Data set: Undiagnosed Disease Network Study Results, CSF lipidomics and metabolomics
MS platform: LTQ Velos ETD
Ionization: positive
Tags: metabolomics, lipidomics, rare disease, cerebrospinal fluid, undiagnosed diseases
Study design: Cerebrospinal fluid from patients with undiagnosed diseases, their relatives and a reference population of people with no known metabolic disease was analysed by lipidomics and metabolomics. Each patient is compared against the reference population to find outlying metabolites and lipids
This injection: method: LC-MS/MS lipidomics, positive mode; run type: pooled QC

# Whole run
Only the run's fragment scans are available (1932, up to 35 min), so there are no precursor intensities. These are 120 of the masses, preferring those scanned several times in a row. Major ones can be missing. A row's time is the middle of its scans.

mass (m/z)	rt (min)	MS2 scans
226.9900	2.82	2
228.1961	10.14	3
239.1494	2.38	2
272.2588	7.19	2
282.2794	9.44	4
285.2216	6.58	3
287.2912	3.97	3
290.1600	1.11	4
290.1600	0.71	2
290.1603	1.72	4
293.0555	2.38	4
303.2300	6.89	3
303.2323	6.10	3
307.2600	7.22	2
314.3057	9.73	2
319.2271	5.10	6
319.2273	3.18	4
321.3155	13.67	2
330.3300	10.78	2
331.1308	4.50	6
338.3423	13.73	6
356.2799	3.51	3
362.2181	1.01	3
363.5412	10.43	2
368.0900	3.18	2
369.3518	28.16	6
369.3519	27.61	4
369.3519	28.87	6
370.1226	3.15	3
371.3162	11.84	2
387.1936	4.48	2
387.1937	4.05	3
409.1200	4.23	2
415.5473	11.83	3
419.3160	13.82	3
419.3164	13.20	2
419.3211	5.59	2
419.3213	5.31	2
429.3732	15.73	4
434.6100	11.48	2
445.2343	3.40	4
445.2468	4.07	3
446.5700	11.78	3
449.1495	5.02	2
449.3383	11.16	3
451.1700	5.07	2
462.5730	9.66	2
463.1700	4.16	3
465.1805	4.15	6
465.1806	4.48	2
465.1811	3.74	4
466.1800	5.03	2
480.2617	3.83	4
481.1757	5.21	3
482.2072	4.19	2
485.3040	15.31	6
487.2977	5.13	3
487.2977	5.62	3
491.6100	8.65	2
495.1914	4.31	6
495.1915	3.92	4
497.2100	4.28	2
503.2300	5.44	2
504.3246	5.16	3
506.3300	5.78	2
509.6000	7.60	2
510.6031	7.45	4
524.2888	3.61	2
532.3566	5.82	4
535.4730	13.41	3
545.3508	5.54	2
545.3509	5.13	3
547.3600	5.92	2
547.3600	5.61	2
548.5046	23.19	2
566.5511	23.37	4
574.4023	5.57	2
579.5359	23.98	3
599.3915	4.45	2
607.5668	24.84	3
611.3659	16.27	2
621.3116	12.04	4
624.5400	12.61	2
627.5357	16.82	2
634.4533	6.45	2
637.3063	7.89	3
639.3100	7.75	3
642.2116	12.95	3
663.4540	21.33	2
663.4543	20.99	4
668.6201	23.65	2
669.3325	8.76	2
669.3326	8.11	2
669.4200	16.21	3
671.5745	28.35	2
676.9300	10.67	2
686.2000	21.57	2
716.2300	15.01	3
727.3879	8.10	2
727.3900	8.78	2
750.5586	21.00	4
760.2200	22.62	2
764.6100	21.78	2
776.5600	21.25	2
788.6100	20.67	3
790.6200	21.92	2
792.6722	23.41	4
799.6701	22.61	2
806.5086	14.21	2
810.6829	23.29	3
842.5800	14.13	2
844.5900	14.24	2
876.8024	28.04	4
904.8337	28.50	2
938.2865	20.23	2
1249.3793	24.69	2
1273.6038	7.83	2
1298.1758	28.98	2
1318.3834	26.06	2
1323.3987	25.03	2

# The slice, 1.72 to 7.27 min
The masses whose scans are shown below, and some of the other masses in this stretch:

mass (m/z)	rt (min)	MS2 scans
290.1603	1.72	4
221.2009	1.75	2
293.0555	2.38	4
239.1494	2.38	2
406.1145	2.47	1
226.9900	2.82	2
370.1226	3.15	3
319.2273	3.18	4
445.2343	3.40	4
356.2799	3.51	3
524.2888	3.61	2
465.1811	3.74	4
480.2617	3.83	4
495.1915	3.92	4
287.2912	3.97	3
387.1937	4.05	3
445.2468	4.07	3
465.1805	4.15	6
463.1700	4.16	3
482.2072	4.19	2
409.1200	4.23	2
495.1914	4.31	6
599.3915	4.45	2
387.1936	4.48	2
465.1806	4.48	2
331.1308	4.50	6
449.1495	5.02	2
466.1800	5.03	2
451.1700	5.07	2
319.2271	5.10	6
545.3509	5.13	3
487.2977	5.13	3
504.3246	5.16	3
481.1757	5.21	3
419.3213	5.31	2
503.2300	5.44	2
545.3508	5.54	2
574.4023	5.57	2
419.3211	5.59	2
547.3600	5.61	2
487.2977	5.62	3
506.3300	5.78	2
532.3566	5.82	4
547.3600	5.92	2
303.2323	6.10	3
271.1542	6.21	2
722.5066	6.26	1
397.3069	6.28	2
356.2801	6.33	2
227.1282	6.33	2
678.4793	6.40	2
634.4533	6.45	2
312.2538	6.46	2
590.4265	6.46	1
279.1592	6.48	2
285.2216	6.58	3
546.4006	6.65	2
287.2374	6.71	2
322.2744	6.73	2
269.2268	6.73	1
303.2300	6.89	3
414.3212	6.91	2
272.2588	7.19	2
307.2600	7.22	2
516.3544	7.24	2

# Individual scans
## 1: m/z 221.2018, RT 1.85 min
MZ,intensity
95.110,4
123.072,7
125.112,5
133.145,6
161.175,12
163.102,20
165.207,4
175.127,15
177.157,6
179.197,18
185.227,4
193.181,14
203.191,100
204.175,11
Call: Neutral losses: NH3 to 204.175, H2O to 203.191.

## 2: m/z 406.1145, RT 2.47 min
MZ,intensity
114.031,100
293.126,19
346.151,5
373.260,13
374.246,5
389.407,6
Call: Ranked ion formulas (unconfirmed): C19H20NO9+ 0.19.

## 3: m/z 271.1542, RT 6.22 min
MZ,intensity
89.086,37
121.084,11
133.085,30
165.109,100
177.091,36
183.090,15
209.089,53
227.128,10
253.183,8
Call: Ion formula C14H23O5+; adduct and structure open. A better scan would help confirm this. Much of the strong signal is not assigned to this ion.

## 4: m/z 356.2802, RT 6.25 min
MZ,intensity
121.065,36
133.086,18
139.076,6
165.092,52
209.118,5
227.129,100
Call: Ion formula C20H38NO4+; adduct and structure open. Confidence 1.00. Likely class: Benzene and substituted derivatives.
Peak assignments:
- 227.129: C12H19O4+ (loss of C8H19N)
- 165.092: C10H13O2+
- 139.076: C8H11O2+
- 121.065: C8H9O+

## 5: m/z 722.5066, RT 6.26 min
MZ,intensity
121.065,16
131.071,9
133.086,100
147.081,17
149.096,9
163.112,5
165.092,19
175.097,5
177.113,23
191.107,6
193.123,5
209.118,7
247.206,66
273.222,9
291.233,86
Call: Tentatively CCCCCCCCCc1ccc(OCCOCCOCCOCCOCCOCCOCCOCCOCCOCCOCCO)cc1 or a related isomer (C37H68O12, [M+NH4]+). Confidence 0.53. Likely class: Phenol ethers.
Peak assignments:
- 291.233: C19H31O2+
- 273.222: C19H29O+
- 247.206: C17H27O+
- 209.118: C12H17O3+
- 193.123: C12H17O2+
- 191.107: C12H15O2+
- 177.113: C8H17O4+
- 175.097: C8H15O4+
- 165.092: C10H13O2+
- 163.112: C11H15O+
- 149.096: C10H13O+
- 147.081: C10H11O+
- 133.086: C6H13O3+
- 131.071: C6H11O3+
- 121.065: C8H9O+
Candidates for C37H68O12 [M+NH4]+, with the chance of each:
- CCCCCCCCCc1ccc(OCCOCCOCCOCCOCCOCCOCCOCCOCCOCCOCCO)cc1 39%
- CCCCCCC(C)(C)c1ccc(OCCOCCOCCOCCOCCOCCOCCOCCOCCOCCOCCO)cc1 5%
- CCC(C)CCC(CC)c1ccc(OCCOCCOCCOCCOCCOCCOCCOCCOCCOCCOCCO)cc1 5%
- CCCCCC(C)(CC)c1ccc(OCCOCCOCCOCCOCCOCCOCCOCCOCCOCCOCCO)cc1 4%
- not listed 47%

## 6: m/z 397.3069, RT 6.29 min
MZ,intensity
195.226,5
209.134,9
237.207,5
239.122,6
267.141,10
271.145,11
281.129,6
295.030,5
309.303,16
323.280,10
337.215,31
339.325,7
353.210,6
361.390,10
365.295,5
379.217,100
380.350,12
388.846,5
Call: Tentative composition C22H41N2O4+. This ion alone may not settle the call.

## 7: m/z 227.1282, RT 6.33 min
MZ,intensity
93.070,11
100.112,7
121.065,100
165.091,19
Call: C12H19O4+; most likely C12H18O4 as [M+H]+. No structure assigned. Confidence 0.99.
Peak assignments:
- 165.091: C10H13O2+ (loss of C2H6O2)
- 121.065: C8H9O+ (loss of C4H10O3)
- 93.070: C7H9+ (loss of C5H10O4)
Candidates for C12H18O4 [M+H]+, with the chance of each:
- 2-[2-(2-phenoxyethoxy)ethoxy]ethanol, OCCOCCOCCOc1ccccc1 24%
- not listed 76%

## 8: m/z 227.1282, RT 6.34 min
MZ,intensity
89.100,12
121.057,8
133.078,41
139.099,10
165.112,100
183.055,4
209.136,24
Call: Ion formula C12H19O4+; adduct and structure open. A better scan would help confirm this.

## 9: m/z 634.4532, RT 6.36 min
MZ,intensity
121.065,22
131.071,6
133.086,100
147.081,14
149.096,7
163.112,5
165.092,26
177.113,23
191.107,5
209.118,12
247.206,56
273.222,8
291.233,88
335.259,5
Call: Tentatively Nonoxynol-9, CCCCCCCCCc1ccc(OCCOCCOCCOCCOCCOCCOCCOCCOCCO)cc1 (C33H60O10, [M+NH4]+). Confidence 0.52. Likely class: Phenol ethers.
Peak assignments:
- 335.259: C21H35O3+
- 291.233: C19H31O2+
- 273.222: C19H29O+
- 247.206: C17H27O+
- 209.118: C12H17O3+
- 191.107: C12H15O2+
- 177.113: C8H17O4+
- 165.092: C10H13O2+
- 163.112: C11H15O+
- 149.096: C10H13O+
- 147.081: C10H11O+
- 133.086: C6H13O3+
- 131.071: C6H11O3+
- 121.065: C8H9O+
Candidates for C33H60O10 [M+NH4]+, with the chance of each:
- Nonoxynol-9, CCCCCCCCCc1ccc(OCCOCCOCCOCCOCCOCCOCCOCCOCCO)cc1 52%
- CCC(C)CCC(CC)c1ccc(OCCOCCOCCOCCOCCOCCOCCOCCOCCO)cc1 7%
- CCC(C)CC(C)(CC)c1ccc(OCCOCCOCCOCCOCCOCCOCCOCCOCCO)cc1 6%
- CCCCCCC(C)(C)c1ccc(OCCOCCOCCOCCOCCOCCOCCOCCOCCO)cc1 5%
- not listed 30%

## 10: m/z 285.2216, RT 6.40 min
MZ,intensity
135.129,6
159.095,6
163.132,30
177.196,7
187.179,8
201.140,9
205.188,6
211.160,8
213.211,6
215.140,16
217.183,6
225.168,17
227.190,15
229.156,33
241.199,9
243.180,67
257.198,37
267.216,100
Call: Tentative composition C20H29O+.

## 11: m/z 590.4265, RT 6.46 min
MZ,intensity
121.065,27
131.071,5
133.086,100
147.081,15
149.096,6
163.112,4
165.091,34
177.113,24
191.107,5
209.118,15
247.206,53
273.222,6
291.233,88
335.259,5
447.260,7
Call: Tentatively CCCCCCCCCc1ccc(OCCOCCOCCOCCOCCOCCOCCOCCO)cc1 or a related isomer (C31H56O9, [M+NH4]+). Confidence 0.52.
Peak assignments:
- 447.260: C22H39O9+ (loss of C9H21N)
- 291.233: C19H31O2+
- 273.222: C19H29O+
- 247.206: C17H27O+
- 209.118: C12H17O3+
- 191.107: C12H15O2+
- 165.091: C10H13O2+
- 163.112: C11H15O+
- 149.096: C10H13O+
- 147.081: C10H11O+
- 131.071: C6H11O3+
- 121.065: C8H9O+
Candidates for C31H56O9 [M+NH4]+, with the chance of each:
- CCCCCCCCCc1ccc(OCCOCCOCCOCCOCCOCCOCCOCCO)cc1 32%
- CCCCCCC(C)(C)c1ccc(OCCOCCOCCOCCOCCOCCOCCOCCO)cc1 6%
- CCC(C)CCC(CC)c1ccc(OCCOCCOCCOCCOCCOCCOCCOCCO)cc1 4%
- CCCCC(CCCC)c1ccc(OCCOCCOCCOCCOCCOCCOCCOCCO)cc1 4%
- CCCCCC(C)(CC)c1ccc(OCCOCCOCCOCCOCCOCCOCCOCCO)cc1 3%
- not listed 51%

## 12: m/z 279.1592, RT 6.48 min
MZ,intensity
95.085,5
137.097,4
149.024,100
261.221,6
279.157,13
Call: Tentative: Dibutyl phthalate (C16H22O4, [M+H]+), CCCCOC(=O)c1ccccc1C(=O)OCCCC, or a close isomer. Class: Benzenoids > Benzene and substituted derivatives.
Peak assignments:
- 279.157: C16H23O4+ precursor
- 149.024: C8H5O3+ (loss of C8H18O)
- 137.097: C9H13O+ (loss of C7H10O3)
- 95.085: C7H11+ (loss of C9H12O4)

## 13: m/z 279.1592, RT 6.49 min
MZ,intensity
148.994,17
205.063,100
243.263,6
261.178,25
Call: Ion formula C16H23O4+; adduct and structure open. A better scan would help confirm this. Much of the strong signal is not assigned to this ion.

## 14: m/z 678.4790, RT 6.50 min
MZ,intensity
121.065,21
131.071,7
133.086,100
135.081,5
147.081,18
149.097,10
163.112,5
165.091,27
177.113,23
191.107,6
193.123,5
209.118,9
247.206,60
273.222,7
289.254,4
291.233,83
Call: Tentatively CCCCCCCCCc1ccc(OCCOCCOCCOCCOCCOCCOCCOCCOCCOCCO)cc1 or a related isomer (C35H64O11, [M+NH4]+). Confidence 0.53. Likely class: Phenol ethers.
Peak assignments:
- 291.233: C19H31O2+
- 289.254: C20H33O+
- 273.222: C19H29O+
- 247.206: C17H27O+
- 209.118: C12H17O3+
- 193.123: C12H17O2+
- 191.107: C12H15O2+
- 177.113: C8H17O4+
- 165.091: C10H13O2+
- 163.112: C11H15O+
- 149.097: C10H13O+
- 147.081: C10H11O+
- 135.081: C9H11O+
- 133.086: C6H13O3+
- 131.071: C6H11O3+
- 121.065: C8H9O+
Candidates for C35H64O11 [M+NH4]+, with the chance of each:
- CCCCCCCCCc1ccc(OCCOCCOCCOCCOCCOCCOCCOCCOCCOCCO)cc1 34%
- CC(C)CC(C)CC(C)c1ccc(OCCOCCOCCOCCOCCOCCOCCOCCOCCOCCO)cc1 6%
- CCC(C)CCC(CC)c1ccc(OCCOCCOCCOCCOCCOCCOCCOCCOCCOCCO)cc1 6%
- CCCCCCC(C)(C)c1ccc(OCCOCCOCCOCCOCCOCCOCCOCCOCCOCCO)cc1 4%
- CC(C)CCCCCCc1ccc(OCCOCCOCCOCCOCCOCCOCCOCCOCCOCCO)cc1 3%
- not listed 47%

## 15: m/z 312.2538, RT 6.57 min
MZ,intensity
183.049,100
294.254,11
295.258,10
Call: Tentative composition C18H34NO3+. A better scan would help confirm this. Much of the strong signal is not assigned to this ion.

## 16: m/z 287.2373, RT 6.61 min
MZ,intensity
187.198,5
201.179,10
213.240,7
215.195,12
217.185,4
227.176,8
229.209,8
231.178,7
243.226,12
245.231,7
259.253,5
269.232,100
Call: Tentative composition C20H31O+. A better scan would help confirm this. Much of the strong signal is not assigned to this ion.

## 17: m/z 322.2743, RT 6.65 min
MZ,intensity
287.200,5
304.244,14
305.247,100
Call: Ion formula C20H36NO2+; adduct and structure open.

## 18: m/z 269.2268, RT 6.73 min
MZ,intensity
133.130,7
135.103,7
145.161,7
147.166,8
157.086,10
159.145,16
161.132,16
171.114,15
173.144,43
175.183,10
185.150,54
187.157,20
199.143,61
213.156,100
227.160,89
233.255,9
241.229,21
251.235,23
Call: Tentative composition C20H29+. A better scan would help confirm this. Much of the strong signal is not assigned to this ion.

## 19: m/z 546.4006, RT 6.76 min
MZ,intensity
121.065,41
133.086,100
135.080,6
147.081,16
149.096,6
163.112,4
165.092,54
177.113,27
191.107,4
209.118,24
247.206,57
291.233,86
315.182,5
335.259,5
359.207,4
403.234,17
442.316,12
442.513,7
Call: Tentatively CCCCCCCCCc1ccc(OCCOCCOCCOCCOCCOCCOCCO)cc1 or a related isomer (C29H52O8, [M+NH4]+). Confidence 0.51.
Peak assignments:
- 403.234: C20H35O8+ (loss of C9H21N)
- 359.207: C18H31O7+ (loss of C11H25NO)
- 291.233: C19H31O2+
- 247.206: C17H27O+
- 209.118: C12H17O3+
- 191.107: C12H15O2+
- 165.092: C10H13O2+
- 163.112: C11H15O+
- 149.096: C10H13O+
- 147.081: C10H11O+
- 135.080: C9H11O+
- 121.065: C8H9O+
Candidates for C29H52O8 [M+NH4]+, with the chance of each:
- CCCCCCCCCc1ccc(OCCOCCOCCOCCOCCOCCOCCO)cc1 21%
- CCCCCCC(C)(C)c1ccc(OCCOCCOCCOCCOCCOCCOCCO)cc1 17%
- not listed 62%

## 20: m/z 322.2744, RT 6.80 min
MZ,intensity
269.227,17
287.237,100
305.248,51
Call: C20H36NO2+; most likely C20H32O2 as [M+NH4]+. No structure assigned. Confidence 0.98.
Peak assignments:
- 305.248: C20H33O2+ (loss of NH3)
- 287.237: C20H31O+ (loss of H2O + NH3)
- 269.227: C20H29+ (loss of 2 H2O + NH3)

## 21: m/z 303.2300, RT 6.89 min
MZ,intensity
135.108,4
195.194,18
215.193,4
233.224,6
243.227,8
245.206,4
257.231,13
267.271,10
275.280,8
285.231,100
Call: Tentative composition C18H32NaO2+. A better scan would help confirm this. Much of the strong signal is not assigned to this ion.

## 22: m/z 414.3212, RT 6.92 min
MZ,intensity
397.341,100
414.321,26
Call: Tentative composition C23H44NO5+. A better scan would help confirm this. Much of the strong signal is not assigned to this ion.

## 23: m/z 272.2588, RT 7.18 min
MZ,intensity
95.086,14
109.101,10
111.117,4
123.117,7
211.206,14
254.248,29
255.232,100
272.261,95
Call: Tentative: Myristoyl Ethanolamide (C16H33NO2, [M+H]+), C(CCCCCCCCCC)CCC(=O)NCCO, or a close isomer. Branching and double-bond position are not determined by this spectrum. Belongs to Organic nitrogen compounds > Organonitrogen compounds.
Peak assignments:
- 272.261: C16H34NO2+ precursor
- 255.232: C16H31O2+ (loss of NH3)
- 254.248: C16H32NO+ (loss of H2O)
- 211.206: C14H27O+ (loss of C2H7NO)
- 123.117: C9H15+
- 111.117: C8H15+ (loss of C8H19NO2)
- 109.101: C8H13+
- 95.086: C7H11+

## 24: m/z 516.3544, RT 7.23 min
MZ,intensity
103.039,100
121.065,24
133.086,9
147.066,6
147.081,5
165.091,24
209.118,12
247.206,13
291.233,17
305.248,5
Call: C27H50NO8+; most likely C27H46O8 as [M+NH4]+. No structure assigned. Confidence 0.94.
Peak assignments:
- 305.248: C20H33O2+
- 291.233: C19H31O2+
- 247.206: C17H27O+
- 209.118: C12H17O3+
- 165.091: C10H13O2+
- 147.081: C10H11O+
- 147.066: C6H11O4+
- 121.065: C8H9O+
- 103.039: C4H7O3+
Candidates for C27H46O8 [M+NH4]+, with the chance of each:
- CCCCCCCCCc1ccc(OCCOCCOCCOCCOCCOCC(=O)O)cc1 32%
- CCCCCCC(C)(C)c1ccc(OCCOCCOCCOCCOCCOCC(=O)O)cc1 (in silico) 6%
- CCC(C)CCC(CC)c1ccc(OCCOCCOCCOCCOCCOCC(=O)O)cc1 4%
- not listed 58%

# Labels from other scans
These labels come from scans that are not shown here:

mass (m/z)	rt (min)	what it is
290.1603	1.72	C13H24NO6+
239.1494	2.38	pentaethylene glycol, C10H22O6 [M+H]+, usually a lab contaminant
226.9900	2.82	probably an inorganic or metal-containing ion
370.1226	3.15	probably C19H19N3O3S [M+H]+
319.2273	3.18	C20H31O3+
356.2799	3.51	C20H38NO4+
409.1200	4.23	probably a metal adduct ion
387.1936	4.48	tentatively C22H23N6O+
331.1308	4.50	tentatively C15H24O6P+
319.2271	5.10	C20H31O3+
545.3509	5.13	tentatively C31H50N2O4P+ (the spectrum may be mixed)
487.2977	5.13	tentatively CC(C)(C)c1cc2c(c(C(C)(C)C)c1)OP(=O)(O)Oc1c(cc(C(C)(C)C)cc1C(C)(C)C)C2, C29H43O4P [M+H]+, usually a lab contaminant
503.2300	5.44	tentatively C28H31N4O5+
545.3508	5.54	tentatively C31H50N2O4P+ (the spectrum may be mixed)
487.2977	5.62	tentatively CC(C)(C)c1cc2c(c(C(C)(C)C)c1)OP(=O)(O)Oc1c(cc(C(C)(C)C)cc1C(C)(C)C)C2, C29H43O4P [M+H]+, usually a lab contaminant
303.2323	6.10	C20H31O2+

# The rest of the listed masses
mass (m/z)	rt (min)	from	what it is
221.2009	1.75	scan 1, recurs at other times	unassigned (perhaps background, or a peak's tail)
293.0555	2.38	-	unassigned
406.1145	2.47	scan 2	unassigned
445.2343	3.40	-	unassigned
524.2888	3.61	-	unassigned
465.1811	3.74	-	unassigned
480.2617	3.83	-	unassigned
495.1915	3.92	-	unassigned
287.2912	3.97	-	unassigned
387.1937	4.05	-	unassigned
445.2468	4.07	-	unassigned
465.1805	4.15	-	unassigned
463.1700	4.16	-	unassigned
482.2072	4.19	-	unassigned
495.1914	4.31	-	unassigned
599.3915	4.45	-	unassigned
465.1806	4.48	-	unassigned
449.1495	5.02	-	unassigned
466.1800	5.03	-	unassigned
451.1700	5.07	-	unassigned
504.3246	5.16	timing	probably [M+NH4]+ of the molecule that gives 487.2977 (C29H43O4P), usually a lab contaminant
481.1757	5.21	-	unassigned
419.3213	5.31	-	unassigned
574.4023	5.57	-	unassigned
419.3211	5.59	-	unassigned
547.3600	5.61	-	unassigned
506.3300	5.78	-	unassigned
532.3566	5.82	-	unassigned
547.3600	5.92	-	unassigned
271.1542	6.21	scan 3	probably C14H23O5+ (the spectrum may be mixed)
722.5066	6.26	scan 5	tentatively CCCCCCCCCc1ccc(OCCOCCOCCOCCOCCOCCOCCOCCOCCOCCOCCO)cc1 or an isomer, C37H68O12 [M+NH4]+, usually a lab contaminant
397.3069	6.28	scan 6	tentatively C22H41N2O4+
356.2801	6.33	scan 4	C20H38NO4+
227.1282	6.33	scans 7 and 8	probably C12H18O4 [M+H]+
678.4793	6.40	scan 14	tentatively CCCCCCCCCc1ccc(OCCOCCOCCOCCOCCOCCOCCOCCOCCOCCO)cc1 or an isomer, C35H64O11 [M+NH4]+, usually a lab contaminant
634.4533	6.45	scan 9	tentatively Nonoxynol-9, C33H60O10 [M+NH4]+, usually a lab contaminant
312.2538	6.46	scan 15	tentatively C18H34NO3+ (the spectrum may be mixed)
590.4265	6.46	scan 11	tentatively CCCCCCCCCc1ccc(OCCOCCOCCOCCOCCOCCOCCOCCO)cc1 or an isomer, C31H56O9 [M+NH4]+, usually a lab contaminant
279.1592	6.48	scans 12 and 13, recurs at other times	tentatively Dibutyl phthalate or an isomer, C16H22O4 [M+H]+, usually a lab contaminant (perhaps background, or a peak's tail)
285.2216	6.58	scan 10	tentatively C20H29O+
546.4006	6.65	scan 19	tentatively CCCCCCCCCc1ccc(OCCOCCOCCOCCOCCOCCOCCO)cc1 or an isomer, C29H52O8 [M+NH4]+, usually a lab contaminant
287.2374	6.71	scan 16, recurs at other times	tentatively C20H31O+ (the spectrum may be mixed) (perhaps background, or a peak's tail)
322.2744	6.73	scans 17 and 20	probably C20H32O2 [M+NH4]+
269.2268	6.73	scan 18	tentatively C20H29+ (the spectrum may be mixed)
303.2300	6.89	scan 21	tentatively C18H32NaO2+ (the spectrum may be mixed)
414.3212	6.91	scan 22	tentatively C23H44NO5+ (the spectrum may be mixed)
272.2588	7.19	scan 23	tentatively Myristoyl Ethanolamide or an isomer, C16H33NO2 [M+H]+
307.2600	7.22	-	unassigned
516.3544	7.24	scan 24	probably C27H46O8 [M+NH4]+

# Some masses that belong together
- At 5.13 min, 2 masses probably come from one molecule, tentatively CC(C)(C)c1cc2c(c(C(C)(C)C)c1)OP(=O)(O)Oc1c(cc(C(C)(C)C)cc1C(C)(C)C)C2 (C29H43O4P), usually a lab contaminant: 487.2977 [M+H]+ and 504.3246 [M+NH4]+.